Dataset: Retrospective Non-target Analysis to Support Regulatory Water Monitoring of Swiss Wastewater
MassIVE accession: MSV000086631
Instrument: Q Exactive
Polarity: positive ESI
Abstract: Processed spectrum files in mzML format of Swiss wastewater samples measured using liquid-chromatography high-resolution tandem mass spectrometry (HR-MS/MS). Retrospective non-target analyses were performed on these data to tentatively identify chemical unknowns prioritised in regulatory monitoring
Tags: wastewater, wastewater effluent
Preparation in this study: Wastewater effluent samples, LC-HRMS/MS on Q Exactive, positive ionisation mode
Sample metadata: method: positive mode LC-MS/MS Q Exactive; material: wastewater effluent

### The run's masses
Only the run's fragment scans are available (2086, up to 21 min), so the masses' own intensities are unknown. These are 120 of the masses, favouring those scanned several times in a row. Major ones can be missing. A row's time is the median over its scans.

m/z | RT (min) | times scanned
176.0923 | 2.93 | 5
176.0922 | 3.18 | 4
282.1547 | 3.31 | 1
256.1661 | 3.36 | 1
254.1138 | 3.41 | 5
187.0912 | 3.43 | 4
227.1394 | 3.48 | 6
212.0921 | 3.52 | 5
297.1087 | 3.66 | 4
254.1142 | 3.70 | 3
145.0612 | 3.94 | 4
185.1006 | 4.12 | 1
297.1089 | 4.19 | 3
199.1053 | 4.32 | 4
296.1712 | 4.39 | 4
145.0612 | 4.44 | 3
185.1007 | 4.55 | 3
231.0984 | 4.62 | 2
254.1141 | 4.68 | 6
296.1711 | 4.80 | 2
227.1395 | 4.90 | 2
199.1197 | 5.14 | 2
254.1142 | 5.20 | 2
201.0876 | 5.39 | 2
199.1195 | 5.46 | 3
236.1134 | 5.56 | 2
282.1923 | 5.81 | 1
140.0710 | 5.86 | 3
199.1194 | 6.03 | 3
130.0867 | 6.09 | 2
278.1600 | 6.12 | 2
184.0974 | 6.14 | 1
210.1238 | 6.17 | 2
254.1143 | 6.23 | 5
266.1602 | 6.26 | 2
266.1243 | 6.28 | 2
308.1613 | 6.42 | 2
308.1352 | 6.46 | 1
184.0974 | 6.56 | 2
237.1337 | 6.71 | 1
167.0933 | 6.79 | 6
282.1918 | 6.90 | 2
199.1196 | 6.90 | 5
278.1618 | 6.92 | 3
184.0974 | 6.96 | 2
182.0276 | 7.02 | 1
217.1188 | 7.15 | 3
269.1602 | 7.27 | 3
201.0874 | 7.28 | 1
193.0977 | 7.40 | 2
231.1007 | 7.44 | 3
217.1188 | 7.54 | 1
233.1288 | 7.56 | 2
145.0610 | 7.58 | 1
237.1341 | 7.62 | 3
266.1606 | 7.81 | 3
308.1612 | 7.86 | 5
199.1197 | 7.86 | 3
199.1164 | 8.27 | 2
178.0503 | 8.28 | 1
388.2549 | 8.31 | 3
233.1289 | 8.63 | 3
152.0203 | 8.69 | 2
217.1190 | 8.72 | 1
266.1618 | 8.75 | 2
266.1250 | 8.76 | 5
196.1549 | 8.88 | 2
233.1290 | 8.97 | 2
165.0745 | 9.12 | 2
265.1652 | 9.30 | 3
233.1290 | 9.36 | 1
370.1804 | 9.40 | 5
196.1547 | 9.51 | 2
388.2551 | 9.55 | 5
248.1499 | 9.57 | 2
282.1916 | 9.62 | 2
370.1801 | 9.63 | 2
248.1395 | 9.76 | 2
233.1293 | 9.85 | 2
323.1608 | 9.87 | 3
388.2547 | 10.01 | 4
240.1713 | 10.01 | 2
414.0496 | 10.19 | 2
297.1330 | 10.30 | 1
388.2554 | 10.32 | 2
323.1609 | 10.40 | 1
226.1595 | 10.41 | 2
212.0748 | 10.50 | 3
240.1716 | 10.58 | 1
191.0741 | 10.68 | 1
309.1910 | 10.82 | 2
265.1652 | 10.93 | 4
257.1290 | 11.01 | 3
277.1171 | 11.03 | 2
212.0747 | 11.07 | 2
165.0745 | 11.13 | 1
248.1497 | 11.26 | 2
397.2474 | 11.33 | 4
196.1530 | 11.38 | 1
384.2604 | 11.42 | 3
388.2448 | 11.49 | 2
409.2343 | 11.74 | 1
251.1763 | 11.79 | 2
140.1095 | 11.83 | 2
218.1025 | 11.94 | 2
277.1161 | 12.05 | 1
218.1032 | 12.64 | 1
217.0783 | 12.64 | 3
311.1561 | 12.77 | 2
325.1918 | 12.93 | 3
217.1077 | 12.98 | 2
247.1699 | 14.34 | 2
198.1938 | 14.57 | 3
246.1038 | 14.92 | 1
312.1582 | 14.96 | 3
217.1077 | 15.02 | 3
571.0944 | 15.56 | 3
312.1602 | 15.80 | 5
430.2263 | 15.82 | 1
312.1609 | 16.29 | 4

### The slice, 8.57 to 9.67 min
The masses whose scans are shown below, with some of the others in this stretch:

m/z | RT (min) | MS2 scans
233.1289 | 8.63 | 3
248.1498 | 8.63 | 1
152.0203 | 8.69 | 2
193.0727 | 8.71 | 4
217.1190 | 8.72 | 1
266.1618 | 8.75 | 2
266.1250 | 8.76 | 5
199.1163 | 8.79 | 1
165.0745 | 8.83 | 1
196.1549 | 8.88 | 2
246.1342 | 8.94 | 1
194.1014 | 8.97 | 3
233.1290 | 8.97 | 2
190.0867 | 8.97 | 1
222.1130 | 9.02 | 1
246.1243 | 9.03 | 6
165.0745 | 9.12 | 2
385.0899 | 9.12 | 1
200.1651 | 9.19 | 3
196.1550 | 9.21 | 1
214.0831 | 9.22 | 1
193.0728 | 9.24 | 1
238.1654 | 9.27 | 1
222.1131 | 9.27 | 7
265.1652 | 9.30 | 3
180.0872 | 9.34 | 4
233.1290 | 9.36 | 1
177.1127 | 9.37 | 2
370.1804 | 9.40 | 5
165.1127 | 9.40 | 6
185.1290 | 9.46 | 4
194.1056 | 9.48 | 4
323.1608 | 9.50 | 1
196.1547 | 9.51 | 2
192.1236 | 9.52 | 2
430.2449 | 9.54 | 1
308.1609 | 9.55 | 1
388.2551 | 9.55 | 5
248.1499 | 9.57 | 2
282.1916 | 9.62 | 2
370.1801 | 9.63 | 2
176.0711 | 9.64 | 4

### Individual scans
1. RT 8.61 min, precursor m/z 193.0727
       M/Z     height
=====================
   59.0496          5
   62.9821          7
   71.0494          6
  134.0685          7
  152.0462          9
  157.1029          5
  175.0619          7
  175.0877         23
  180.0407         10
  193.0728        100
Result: Ion formula probably C8H9N4O2+.

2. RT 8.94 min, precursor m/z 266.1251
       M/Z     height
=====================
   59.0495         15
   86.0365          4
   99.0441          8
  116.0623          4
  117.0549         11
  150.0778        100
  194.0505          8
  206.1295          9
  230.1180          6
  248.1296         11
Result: Ion C11H16N5O3+, likely [M+H]+ of C11H15N5O3; structure open. Likely class: Purine nucleosides.
Chance of each structure for C11H15N5O3 [M+H]+:
- N6-Methyl-deoxyadenosine, CNc1ncnc2c1ncn2C1CC(O)C(CO)O1, p=0.25
- C=C1NC(N)=Nc2c1ncn2C1CC(O)C(CO)O1, p=0.03
- other, p=0.72
Annotated peaks:
- 150.0778 = C6H8N5+ loss of C5H8O3
- 117.0549 = C5H9O3+ loss of C6H7N5
- 99.0441 = C5H7O2+ loss of C6H9N5O
- 59.0495 = C3H7O+

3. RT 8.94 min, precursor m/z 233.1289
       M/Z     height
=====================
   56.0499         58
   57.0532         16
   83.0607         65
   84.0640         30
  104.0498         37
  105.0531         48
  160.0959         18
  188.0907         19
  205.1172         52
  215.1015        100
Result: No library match. No confident formula. Low-mass fragments fit 104.0498 C7H6N+, 83.0607 C4H7N2+, 56.0499 C3H6N+.

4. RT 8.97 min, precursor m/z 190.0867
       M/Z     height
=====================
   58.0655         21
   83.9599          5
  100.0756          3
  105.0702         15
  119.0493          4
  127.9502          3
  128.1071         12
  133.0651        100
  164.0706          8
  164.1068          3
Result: Composition C11H12NO2+; not identified further.
Annotated peaks:
- 164.0706 = C9H10NO2+ loss of C2H2
- 133.0651 = C9H9O+ loss of C2H3NO
- 119.0493 = C8H7O+ loss of C3H5NO
- 105.0702 = C8H9+ loss of C3H3NO2
- 58.0655 = C3H8N+ loss of C8H4O2

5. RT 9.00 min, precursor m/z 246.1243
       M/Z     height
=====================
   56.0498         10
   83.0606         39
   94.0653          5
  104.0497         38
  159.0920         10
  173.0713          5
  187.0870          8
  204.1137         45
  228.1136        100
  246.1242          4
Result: [M+H]+, C13H15N3O2, CC(=O)Nc1c(C)n(C)n(-c2ccccc2)c1=O, 4-Acetamidoantipyrine [level 2].
Annotated peaks:
- 246.1242 = precursor
- 228.1136 = C13H14N3O+ loss of H2O
- 204.1137 = C11H14N3O+ loss of C2H2O
- 187.0870 = C11H11N2O+ from *c1c(C)n(C)n(-c2ccccc2)c1=O
- 173.0713 = C10H9N2O+ loss of C3H7NO
- 159.0920 = C10H11N2+ loss of C3H5NO2
- 104.0497 = C7H6N+ loss of C6H10N2O2
- 94.0653 = C6H8N+ loss of C7H8N2O2
- 83.0606 = C4H7N2+ loss of C9H9NO2
- 56.0498 = C3H6N+ loss of C10H10N2O2

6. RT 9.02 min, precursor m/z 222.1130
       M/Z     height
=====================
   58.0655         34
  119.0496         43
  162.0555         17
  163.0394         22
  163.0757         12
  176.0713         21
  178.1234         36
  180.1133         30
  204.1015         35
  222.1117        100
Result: Composition C12H16NO3+; not identified further.
Annotated peaks:
- 222.1117 = precursor
- 178.1234 = C11H16NO+ loss of CO2
- 176.0713 = C10H10NO2+ loss of C2H6O
- 163.0757 = C10H11O2+ loss of C2H5NO
- 163.0394 = C9H7O3+ loss of C3H9N
- 162.0555 = C9H8NO2+ loss of C3H8O
- 119.0496 = C8H7O+ loss of C4H9NO2
- 58.0655 = C3H8N+ loss of C9H8O3

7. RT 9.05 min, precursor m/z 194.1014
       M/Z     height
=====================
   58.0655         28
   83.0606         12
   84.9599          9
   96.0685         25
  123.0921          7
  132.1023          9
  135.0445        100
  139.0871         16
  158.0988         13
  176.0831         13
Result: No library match. No confident formula. Low-mass fragments fit 132.1023 C6H14NO2+, 83.0606 C4H7N2+, 58.0655 C3H8N+.

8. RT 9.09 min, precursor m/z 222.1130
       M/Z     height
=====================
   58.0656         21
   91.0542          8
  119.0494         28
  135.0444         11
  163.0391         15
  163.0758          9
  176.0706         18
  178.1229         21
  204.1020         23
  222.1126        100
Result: Composition C12H16NO3+; not identified further.
Annotated peaks:
- 222.1126 = precursor
- 204.1020 = C12H14NO2+ loss of H2O
- 178.1229 = C11H16NO+ loss of CO2
- 176.0706 = C10H10NO2+ loss of C2H6O
- 163.0758 = C10H11O2+ loss of C2H5NO
- 163.0391 = C9H7O3+ loss of C3H9N
- 135.0444 = C8H7O2+ loss of C4H9NO
- 119.0494 = C8H7O+ loss of C4H9NO2
- 91.0542 = C7H7+ loss of C5H9NO3
- 58.0656 = C3H8N+ loss of C9H8O3

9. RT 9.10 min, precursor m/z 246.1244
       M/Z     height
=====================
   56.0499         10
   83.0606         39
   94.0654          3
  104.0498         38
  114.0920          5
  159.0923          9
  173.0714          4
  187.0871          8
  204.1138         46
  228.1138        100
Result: Neutral formula C13H15N3O2 ([M+H]+); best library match 4-Acetamidoantipyrine, SMILES c1(C)c(NC(C)=O)c(=O)n(-c2ccccc2)n1C. Compound class: Organoheterocyclic compounds > Azoles.
Annotated peaks:
- 228.1138 = C13H14N3O+ loss of H2O
- 204.1138 = C11H14N3O+ loss of C2H2O
- 187.0871 = C11H11N2O+ from *c1c(C)n(C)n(-c2ccccc2)c1=O
- 173.0714 = C10H9N2O+ loss of C3H7NO
- 159.0923 = C10H11N2+ loss of C3H5NO2
- 104.0498 = C7H6N+ loss of C6H10N2O2
- 94.0654 = C6H8N+ loss of C7H8N2O2
- 83.0606 = C4H7N2+ loss of C9H9NO2
- 56.0499 = C3H6N+ loss of C10H10N2O2

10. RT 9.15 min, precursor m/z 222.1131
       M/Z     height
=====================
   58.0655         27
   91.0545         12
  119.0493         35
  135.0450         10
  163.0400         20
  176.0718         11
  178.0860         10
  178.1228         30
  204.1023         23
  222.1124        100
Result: Composition C12H16NO3+; not identified further.
Annotated peaks:
- 222.1124 = precursor
- 204.1023 = C12H14NO2+ loss of H2O
- 178.1228 = C11H16NO+ loss of CO2
- 178.0860 = C10H12NO2+ loss of C2H4O
- 176.0718 = C10H10NO2+ loss of C2H6O
- 163.0400 = C9H7O3+ loss of C3H9N
- 135.0450 = C8H7O2+ loss of C4H9NO
- 119.0493 = C8H7O+ loss of C4H9NO2
- 91.0545 = C7H7+ loss of C5H9NO3
- 58.0655 = C3H8N+ loss of C9H8O3

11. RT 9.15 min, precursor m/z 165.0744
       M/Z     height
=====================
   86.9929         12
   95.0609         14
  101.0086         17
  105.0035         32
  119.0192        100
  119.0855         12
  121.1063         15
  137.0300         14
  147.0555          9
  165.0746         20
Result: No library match. No confident formula. Low-mass fragments fit 119.0855 C9H11+, 95.0609 C5H7N2+.

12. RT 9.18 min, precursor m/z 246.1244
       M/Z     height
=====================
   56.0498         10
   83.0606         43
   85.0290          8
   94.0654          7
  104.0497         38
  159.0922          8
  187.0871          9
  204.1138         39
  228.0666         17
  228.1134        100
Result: Level 2: 4-Acetamidoantipyrine | C13H15N3O2 | [M+H]+ | CC(=O)Nc1c(C)n(C)n(-c2ccccc2)c1=O. Class: Azoles.
Annotated peaks:
- 228.1134 = C13H14N3O+ loss of H2O
- 204.1138 = C11H14N3O+ loss of C2H2O
- 187.0871 = C11H11N2O+ from *c1c(C)n(C)n(-c2ccccc2)c1=O
- 159.0922 = C10H11N2+ loss of C3H5NO2
- 104.0497 = C7H6N+ loss of C6H10N2O2
- 94.0654 = C6H8N+ loss of C7H8N2O2
- 83.0606 = C4H7N2+ loss of C9H9NO2
- 56.0498 = C3H6N+ loss of C10H10N2O2

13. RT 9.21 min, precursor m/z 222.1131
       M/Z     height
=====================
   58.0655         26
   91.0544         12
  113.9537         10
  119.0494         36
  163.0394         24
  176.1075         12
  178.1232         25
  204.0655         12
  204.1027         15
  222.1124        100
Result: Composition C12H16NO3+; not identified further.
Annotated peaks:
- 222.1124 = precursor
- 204.1027 = C12H14NO2+ loss of H2O
- 178.1232 = C11H16NO+ loss of CO2
- 176.1075 = C11H14NO+ loss of CH2O2
- 163.0394 = C9H7O3+ loss of C3H9N
- 119.0494 = C8H7O+ loss of C4H9NO2
- 91.0544 = C7H7+ loss of C5H9NO3
- 58.0655 = C3H8N+ loss of C9H8O3

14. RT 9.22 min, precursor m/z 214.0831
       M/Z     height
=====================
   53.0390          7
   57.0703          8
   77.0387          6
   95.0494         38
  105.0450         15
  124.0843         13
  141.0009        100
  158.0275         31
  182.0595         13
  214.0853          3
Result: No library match. No confident formula. Low-mass fragments fit 105.0450 C6H5N2+, 95.0494 C6H7O+, 77.0387 C6H5+, 57.0703 C4H9+, 53.0390 C4H5+.

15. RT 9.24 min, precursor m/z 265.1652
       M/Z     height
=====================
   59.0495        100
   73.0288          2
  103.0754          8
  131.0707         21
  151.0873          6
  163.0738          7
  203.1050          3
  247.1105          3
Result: Ion C12H25O6+, likely [M+H]+ of C12H24O6; structure open.
Annotated peaks:
- 131.0707 = C6H11O3+ loss of C6H14O3
- 103.0754 = C5H11O2+ loss of C7H14O4
- 59.0495 = C3H7O+

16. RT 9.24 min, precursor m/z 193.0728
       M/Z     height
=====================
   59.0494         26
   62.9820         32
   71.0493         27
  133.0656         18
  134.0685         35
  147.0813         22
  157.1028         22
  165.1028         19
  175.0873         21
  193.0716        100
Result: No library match. No confident formula. Low-mass fragments fit 71.0493 C4H7O+, 59.0494 C3H7O+.

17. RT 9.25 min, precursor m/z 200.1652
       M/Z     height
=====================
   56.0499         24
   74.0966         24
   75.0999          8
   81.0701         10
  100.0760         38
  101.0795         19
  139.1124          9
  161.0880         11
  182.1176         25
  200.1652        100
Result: Composition C11H22NO2+; not identified further.
Annotated peaks:
- 200.1652 = precursor
- 139.1124 = C9H15O+ loss of C2H7NO
- 100.0760 = C5H10NO+ loss of C6H12O
- 81.0701 = C6H9+ loss of C5H13NO2
- 74.0966 = C4H12N+ loss of C7H10O2
- 56.0499 = C3H6N+ loss of C8H16O2

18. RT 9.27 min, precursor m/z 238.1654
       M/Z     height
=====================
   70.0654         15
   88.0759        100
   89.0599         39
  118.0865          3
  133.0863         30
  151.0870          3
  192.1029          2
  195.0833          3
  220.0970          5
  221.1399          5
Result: Ion C10H24NO5+, likely [M+H]+ of C10H23NO5; structure open.
Chance of each structure for C10H23NO5 [M+H]+:
- 2-[2-[2-[2-(2-aminoethoxy)ethoxy]ethoxy]ethoxy]ethanol, NCCOCCOCCOCCOCCO, p=0.07
- OCCNCCOCCOCCOCCO, p=0.06
- other, p=0.87
Annotated peaks:
- 221.1399 = C10H21O5+ loss of NH3
- 133.0863 = C6H13O3+ loss of C4H11NO2
- 89.0599 = C4H9O2+ loss of C6H15NO3
- 88.0759 = C4H10NO+ loss of C6H14O4
- 70.0654 = C4H8N+

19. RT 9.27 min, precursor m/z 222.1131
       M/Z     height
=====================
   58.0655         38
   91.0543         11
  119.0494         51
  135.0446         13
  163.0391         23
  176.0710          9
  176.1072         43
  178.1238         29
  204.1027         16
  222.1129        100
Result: Ion C12H16NO3+, likely [M+H]+ of C12H15NO3; structure open.
Annotated peaks:
- 222.1129 = precursor
- 204.1027 = C12H14NO2+ loss of H2O
- 178.1238 = C11H16NO+ loss of CO2
- 176.1072 = C11H14NO+ loss of CH2O2
- 176.0710 = C10H10NO2+ loss of C2H6O
- 163.0391 = C9H7O3+ loss of C3H9N
- 135.0446 = C8H7O2+ loss of C4H9NO
- 119.0494 = C8H7O+ loss of C4H9NO2
- 91.0543 = C7H7+ loss of C5H9NO3
- 58.0655 = C3H8N+ loss of C9H8O3

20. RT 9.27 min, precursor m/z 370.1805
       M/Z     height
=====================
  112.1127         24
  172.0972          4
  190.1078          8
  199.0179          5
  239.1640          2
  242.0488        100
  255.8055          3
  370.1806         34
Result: Best structure, with high confidence: Amisulpride, CCN1CCCC1CNC(=O)c1cc(S(=O)(=O)CC)c(N)cc1OC (C17H27N3O4S, [M+H]+). Likely class: Benzene and substituted derivatives.
Chance of each structure for C17H27N3O4S [M+H]+:
- Amisulpride, CCN1CCCC1CNC(=O)c1cc(S(=O)(=O)CC)c(N)cc1OC, p=0.90
- other, p=0.10
Annotated peaks:
- 370.1806 = precursor
- 242.0488 = C10H12NO4S+ from *C(=O)c1cc(S(=O)(=O)CC)c(N)cc1OC
- 190.1078 = C8H16NO4+ loss of C9H12N2S
- 172.0972 = C8H14NO3+ loss of C9H14N2OS
- 112.1127 = C7H14N+ from *CC1CCCN1CC

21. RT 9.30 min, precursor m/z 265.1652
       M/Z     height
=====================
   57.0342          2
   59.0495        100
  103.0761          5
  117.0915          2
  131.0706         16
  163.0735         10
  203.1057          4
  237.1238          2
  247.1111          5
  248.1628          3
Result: Ion C12H25O6+, likely [M+H]+ of C12H24O6; structure open.
Annotated peaks:
- 131.0706 = C6H11O3+ loss of C6H14O3
- 103.0761 = C5H11O2+ loss of C7H14O4
- 59.0495 = C3H7O+

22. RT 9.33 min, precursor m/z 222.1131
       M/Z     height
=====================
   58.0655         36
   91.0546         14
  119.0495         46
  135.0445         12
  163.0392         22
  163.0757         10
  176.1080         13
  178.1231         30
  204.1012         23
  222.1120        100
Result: Composition C12H16NO3+; not identified further.
Annotated peaks:
- 222.1120 = precursor
- 178.1231 = C11H16NO+ loss of CO2
- 176.1080 = C11H14NO+ loss of CH2O2
- 163.0757 = C10H11O2+ loss of C2H5NO
- 163.0392 = C9H7O3+ loss of C3H9N
- 135.0445 = C8H7O2+ loss of C4H9NO
- 119.0495 = C8H7O+ loss of C4H9NO2
- 91.0546 = C7H7+ loss of C5H9NO3
- 58.0655 = C3H8N+ loss of C9H8O3

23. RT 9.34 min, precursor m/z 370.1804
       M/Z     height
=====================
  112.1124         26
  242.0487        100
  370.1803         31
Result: [M+H]+ of Amisulpride (C17H27N3O4S); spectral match. C(C)N1CCCC1CNC(=O)c1cc(S(=O)(=O)CC)c(N)cc1OC. Belongs to Benzenoids / Benzene and substituted derivatives.
Annotated peaks:
- 370.1803 = precursor
- 242.0487 = C10H12NO4S+ from *C(=O)c1cc(S(=O)(=O)CC)c(N)cc1OC
- 112.1124 = C7H14N+ from *CC1CCCN1CC

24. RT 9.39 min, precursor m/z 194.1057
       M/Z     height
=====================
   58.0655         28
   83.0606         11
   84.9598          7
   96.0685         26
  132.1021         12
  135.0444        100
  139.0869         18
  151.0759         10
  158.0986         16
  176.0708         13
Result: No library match. No confident formula. Low-mass fragments fit 151.0759 C9H11O2+, 139.0869 C7H11N2O+, 83.0606 C4H7N2+, 58.0655 C3H8N+.

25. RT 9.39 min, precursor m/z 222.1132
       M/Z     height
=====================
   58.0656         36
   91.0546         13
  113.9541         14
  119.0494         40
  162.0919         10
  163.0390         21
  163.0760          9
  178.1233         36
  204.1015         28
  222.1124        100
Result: Composition C12H16NO3+; not identified further.
Annotated peaks:
- 222.1124 = precursor
- 204.1015 = C12H14NO2+ loss of H2O
- 178.1233 = C11H16NO+ loss of CO2
- 163.0760 = C10H11O2+ loss of C2H5NO
- 163.0390 = C9H7O3+ loss of C3H9N
- 162.0919 = C10H12NO+ loss of C2H4O2
- 119.0494 = C8H7O+ loss of C4H9NO2
- 91.0546 = C7H7+ loss of C5H9NO3
- 58.0656 = C3H8N+ loss of C9H8O3

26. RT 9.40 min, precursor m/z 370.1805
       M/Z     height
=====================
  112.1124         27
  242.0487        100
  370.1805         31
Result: Putatively Amisulpride (C17H27N3O4S, [M+H]+): CCN1CCCC1CNC(=O)c1cc(S(=O)(=O)CC)c(N)cc1OC. Compound class: Benzene and substituted derivatives.
Annotated peaks:
- 370.1805 = precursor
- 242.0487 = C10H12NO4S+ from *C(=O)c1cc(S(=O)(=O)CC)c(N)cc1OC
- 112.1124 = C7H14N+ from *CC1CCCN1CC

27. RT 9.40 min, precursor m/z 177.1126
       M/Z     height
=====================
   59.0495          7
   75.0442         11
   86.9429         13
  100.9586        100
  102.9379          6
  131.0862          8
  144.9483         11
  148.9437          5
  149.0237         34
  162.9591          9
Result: Ion formula probably C8H17O4+. This spectrum alone may not be enough to confirm it. Some main peaks are unassigned, so the spectrum may be mixed.

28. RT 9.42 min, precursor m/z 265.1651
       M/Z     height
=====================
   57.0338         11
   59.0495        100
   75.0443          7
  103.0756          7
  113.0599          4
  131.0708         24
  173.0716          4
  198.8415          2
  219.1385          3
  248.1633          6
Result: Ion C12H25O6+, likely [M+H]+ of C12H24O6; structure open.
Annotated peaks:
- 131.0708 = C6H11O3+ loss of C6H14O3
- 103.0756 = C5H11O2+ loss of C7H14O4
- 75.0443 = C3H7O2+ loss of C9H18O4
- 59.0495 = C3H7O+
- 57.0338 = C3H5O+

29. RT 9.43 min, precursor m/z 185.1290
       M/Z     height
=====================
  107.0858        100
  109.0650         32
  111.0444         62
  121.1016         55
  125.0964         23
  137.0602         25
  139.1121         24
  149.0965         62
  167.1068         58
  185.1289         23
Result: Ion formula probably C9H17N2O2+. This scan alone may not settle the call.
Annotated peaks:
- 185.1289 = precursor
- 125.0964 = C8H13O+ loss of CH4N2O
- 111.0444 = C6H7O2+ loss of C3H10N2
- 109.0650 = C7H9O+ loss of C2H8N2O
- 107.0858 = C8H11+ loss of CH6N2O2

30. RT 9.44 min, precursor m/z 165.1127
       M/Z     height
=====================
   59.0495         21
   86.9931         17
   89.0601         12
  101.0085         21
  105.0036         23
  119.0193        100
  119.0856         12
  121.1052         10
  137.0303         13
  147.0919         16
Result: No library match. No confident formula. Low-mass fragments fit 89.0601 C4H9O2+, 59.0495 C3H7O+.

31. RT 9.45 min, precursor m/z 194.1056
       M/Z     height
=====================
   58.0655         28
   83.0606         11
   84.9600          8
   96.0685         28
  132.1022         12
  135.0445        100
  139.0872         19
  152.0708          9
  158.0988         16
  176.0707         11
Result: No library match. No confident formula. Low-mass fragments fit 152.0708 C8H10NO2+, 139.0872 C7H11N2O+, 83.0606 C4H7N2+, 58.0655 C3H8N+.

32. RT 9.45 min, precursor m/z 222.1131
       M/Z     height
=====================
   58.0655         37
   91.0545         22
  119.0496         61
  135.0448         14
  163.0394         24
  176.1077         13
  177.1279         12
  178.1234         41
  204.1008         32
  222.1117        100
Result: Composition C12H16NO3+; not identified further.
Annotated peaks:
- 222.1117 = precursor
- 178.1234 = C11H16NO+ loss of CO2
- 176.1077 = C11H14NO+ loss of CH2O2
- 163.0394 = C9H7O3+ loss of C3H9N
- 135.0448 = C8H7O2+ loss of C4H9NO
- 119.0496 = C8H7O+ loss of C4H9NO2
- 91.0545 = C7H7+ loss of C5H9NO3
- 58.0655 = C3H8N+ loss of C9H8O3

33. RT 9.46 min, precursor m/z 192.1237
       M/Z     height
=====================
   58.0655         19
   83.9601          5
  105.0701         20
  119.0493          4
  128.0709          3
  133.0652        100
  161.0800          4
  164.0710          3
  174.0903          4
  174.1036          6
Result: Ion formula probably C8H18NO4+. This spectrum alone may not be enough to confirm it.

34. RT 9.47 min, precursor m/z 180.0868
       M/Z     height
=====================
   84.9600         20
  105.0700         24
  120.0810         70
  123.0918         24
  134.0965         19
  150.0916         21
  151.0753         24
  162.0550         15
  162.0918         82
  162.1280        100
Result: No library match. No confident formula.

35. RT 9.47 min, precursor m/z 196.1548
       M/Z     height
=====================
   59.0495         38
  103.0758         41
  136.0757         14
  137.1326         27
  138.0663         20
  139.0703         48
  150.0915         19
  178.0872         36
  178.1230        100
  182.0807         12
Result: Composition C8H22NO4+; not identified further.

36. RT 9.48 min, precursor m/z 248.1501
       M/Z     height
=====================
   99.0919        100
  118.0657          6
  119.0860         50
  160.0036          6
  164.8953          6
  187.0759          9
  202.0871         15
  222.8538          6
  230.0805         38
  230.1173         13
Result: Ion formula probably C11H22NO5+. This spectrum alone may not be enough to confirm it. Some main peaks are unassigned, so the spectrum may be mixed.

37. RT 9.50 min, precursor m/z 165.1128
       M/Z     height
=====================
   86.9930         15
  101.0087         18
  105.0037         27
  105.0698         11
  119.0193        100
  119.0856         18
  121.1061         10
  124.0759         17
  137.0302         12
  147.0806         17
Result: Ion formula probably C7H17O4+. This scan alone may not settle the call. Some main peaks are unassigned, so the spectrum may be mixed.

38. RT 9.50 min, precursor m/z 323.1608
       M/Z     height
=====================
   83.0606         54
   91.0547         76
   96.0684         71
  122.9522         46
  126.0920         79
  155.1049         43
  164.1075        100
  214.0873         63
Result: Ion formula probably C16H23N2O5+. This scan alone may not settle the call.
Chance of each structure for C16H22N2O5 [M+H]+:
- CCC(C)C(NC(=O)OCc1ccccc1)C(=O)NCC(=O)O, p=0.10
- other, p=0.90
Annotated peaks:
- 214.0873 = C13H12NO2+
- 164.1075 = C10H14NO+ loss of C6H9NO4
- 126.0920 = C7H12NO+ loss of C9H11NO4
- 91.0547 = C7H7+
- 83.0606 = C4H7N2+

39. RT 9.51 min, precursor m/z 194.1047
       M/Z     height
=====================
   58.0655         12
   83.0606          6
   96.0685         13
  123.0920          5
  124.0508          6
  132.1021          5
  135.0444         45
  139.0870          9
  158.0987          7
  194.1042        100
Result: Ion formula probably C8H12N5O+. This scan alone may not settle the call.

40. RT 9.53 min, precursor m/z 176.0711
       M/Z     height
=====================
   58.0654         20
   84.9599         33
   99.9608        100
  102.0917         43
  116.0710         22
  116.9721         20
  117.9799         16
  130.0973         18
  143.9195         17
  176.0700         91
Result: Ion formula probably C10H10NO2+. This spectrum alone may not be enough to confirm it.

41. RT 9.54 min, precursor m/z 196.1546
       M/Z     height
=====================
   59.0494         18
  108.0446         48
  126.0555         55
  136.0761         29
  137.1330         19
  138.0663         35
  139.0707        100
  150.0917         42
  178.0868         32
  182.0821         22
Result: Composition C8H22NO4+; not identified further. This scan alone may not settle the call.

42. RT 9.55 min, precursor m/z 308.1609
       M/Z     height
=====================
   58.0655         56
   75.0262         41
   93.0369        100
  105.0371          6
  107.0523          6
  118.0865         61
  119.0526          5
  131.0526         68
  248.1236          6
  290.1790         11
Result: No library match. No confident formula. Low-mass fragments fit 118.0865 C5H12NO2+, 58.0655 C3H8N+.

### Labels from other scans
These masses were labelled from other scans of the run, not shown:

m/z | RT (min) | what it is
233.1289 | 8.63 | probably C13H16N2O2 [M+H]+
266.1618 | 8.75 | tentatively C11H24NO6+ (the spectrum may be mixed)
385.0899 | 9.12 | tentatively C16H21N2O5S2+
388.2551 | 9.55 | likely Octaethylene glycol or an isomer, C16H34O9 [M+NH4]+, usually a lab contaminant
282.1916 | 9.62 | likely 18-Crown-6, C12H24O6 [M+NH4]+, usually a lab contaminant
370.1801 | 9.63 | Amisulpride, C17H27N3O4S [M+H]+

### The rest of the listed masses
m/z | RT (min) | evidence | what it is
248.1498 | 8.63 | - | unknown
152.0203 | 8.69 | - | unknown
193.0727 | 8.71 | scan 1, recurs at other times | tentatively C8H9N4O2+ (perhaps background, or a peak's tail)
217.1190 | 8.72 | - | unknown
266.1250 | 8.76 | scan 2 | probably C11H15N5O3 [M+H]+
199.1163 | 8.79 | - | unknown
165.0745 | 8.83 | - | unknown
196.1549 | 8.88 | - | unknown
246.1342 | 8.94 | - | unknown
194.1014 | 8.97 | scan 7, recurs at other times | unknown (perhaps background, or a peak's tail)
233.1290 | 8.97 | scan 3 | unknown
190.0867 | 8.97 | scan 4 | C11H12NO2+
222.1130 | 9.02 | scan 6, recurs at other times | C12H16NO3+ (perhaps background, or a peak's tail)
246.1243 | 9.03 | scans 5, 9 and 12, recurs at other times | putatively 4-Acetamidoantipyrine, C13H15N3O2 [M+H]+ (perhaps background, or a peak's tail)
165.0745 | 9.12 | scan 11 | unknown
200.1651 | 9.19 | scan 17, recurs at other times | C11H22NO2+ (perhaps background, or a peak's tail)
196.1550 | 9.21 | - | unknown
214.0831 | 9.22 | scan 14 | unknown
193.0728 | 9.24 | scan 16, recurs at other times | unknown (perhaps background, or a peak's tail)
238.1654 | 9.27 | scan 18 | probably C10H23NO5 [M+H]+
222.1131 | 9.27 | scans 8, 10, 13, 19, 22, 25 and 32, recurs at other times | probably C12H15NO3 [M+H]+ (perhaps background, or a peak's tail)
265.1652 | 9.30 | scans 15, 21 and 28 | probably C12H24O6 [M+H]+
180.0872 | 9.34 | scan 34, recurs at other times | unknown (perhaps background, or a peak's tail)
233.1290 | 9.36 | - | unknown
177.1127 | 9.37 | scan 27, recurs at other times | tentatively C8H17O4+ (the spectrum may be mixed) (perhaps background, or a peak's tail)
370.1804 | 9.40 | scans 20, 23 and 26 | Amisulpride, C17H27N3O4S [M+H]+
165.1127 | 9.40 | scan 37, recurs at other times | tentatively C7H17O4+ (the spectrum may be mixed) (perhaps background, or a peak's tail)
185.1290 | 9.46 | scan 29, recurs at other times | tentatively C9H17N2O2+ (perhaps background, or a peak's tail)
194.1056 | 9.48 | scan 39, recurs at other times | tentatively C8H12N5O+ (perhaps background, or a peak's tail)
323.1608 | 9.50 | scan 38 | tentatively C16H23N2O5+
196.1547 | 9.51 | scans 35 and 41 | probably C8H22NO4+
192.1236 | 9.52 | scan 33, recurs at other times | tentatively C8H18NO4+ (perhaps background, or a peak's tail)
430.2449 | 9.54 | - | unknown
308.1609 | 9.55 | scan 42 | unknown
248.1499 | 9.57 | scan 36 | tentatively C11H22NO5+ (the spectrum may be mixed)
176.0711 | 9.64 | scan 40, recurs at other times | tentatively C10H10NO2+ (perhaps background, or a peak's tail)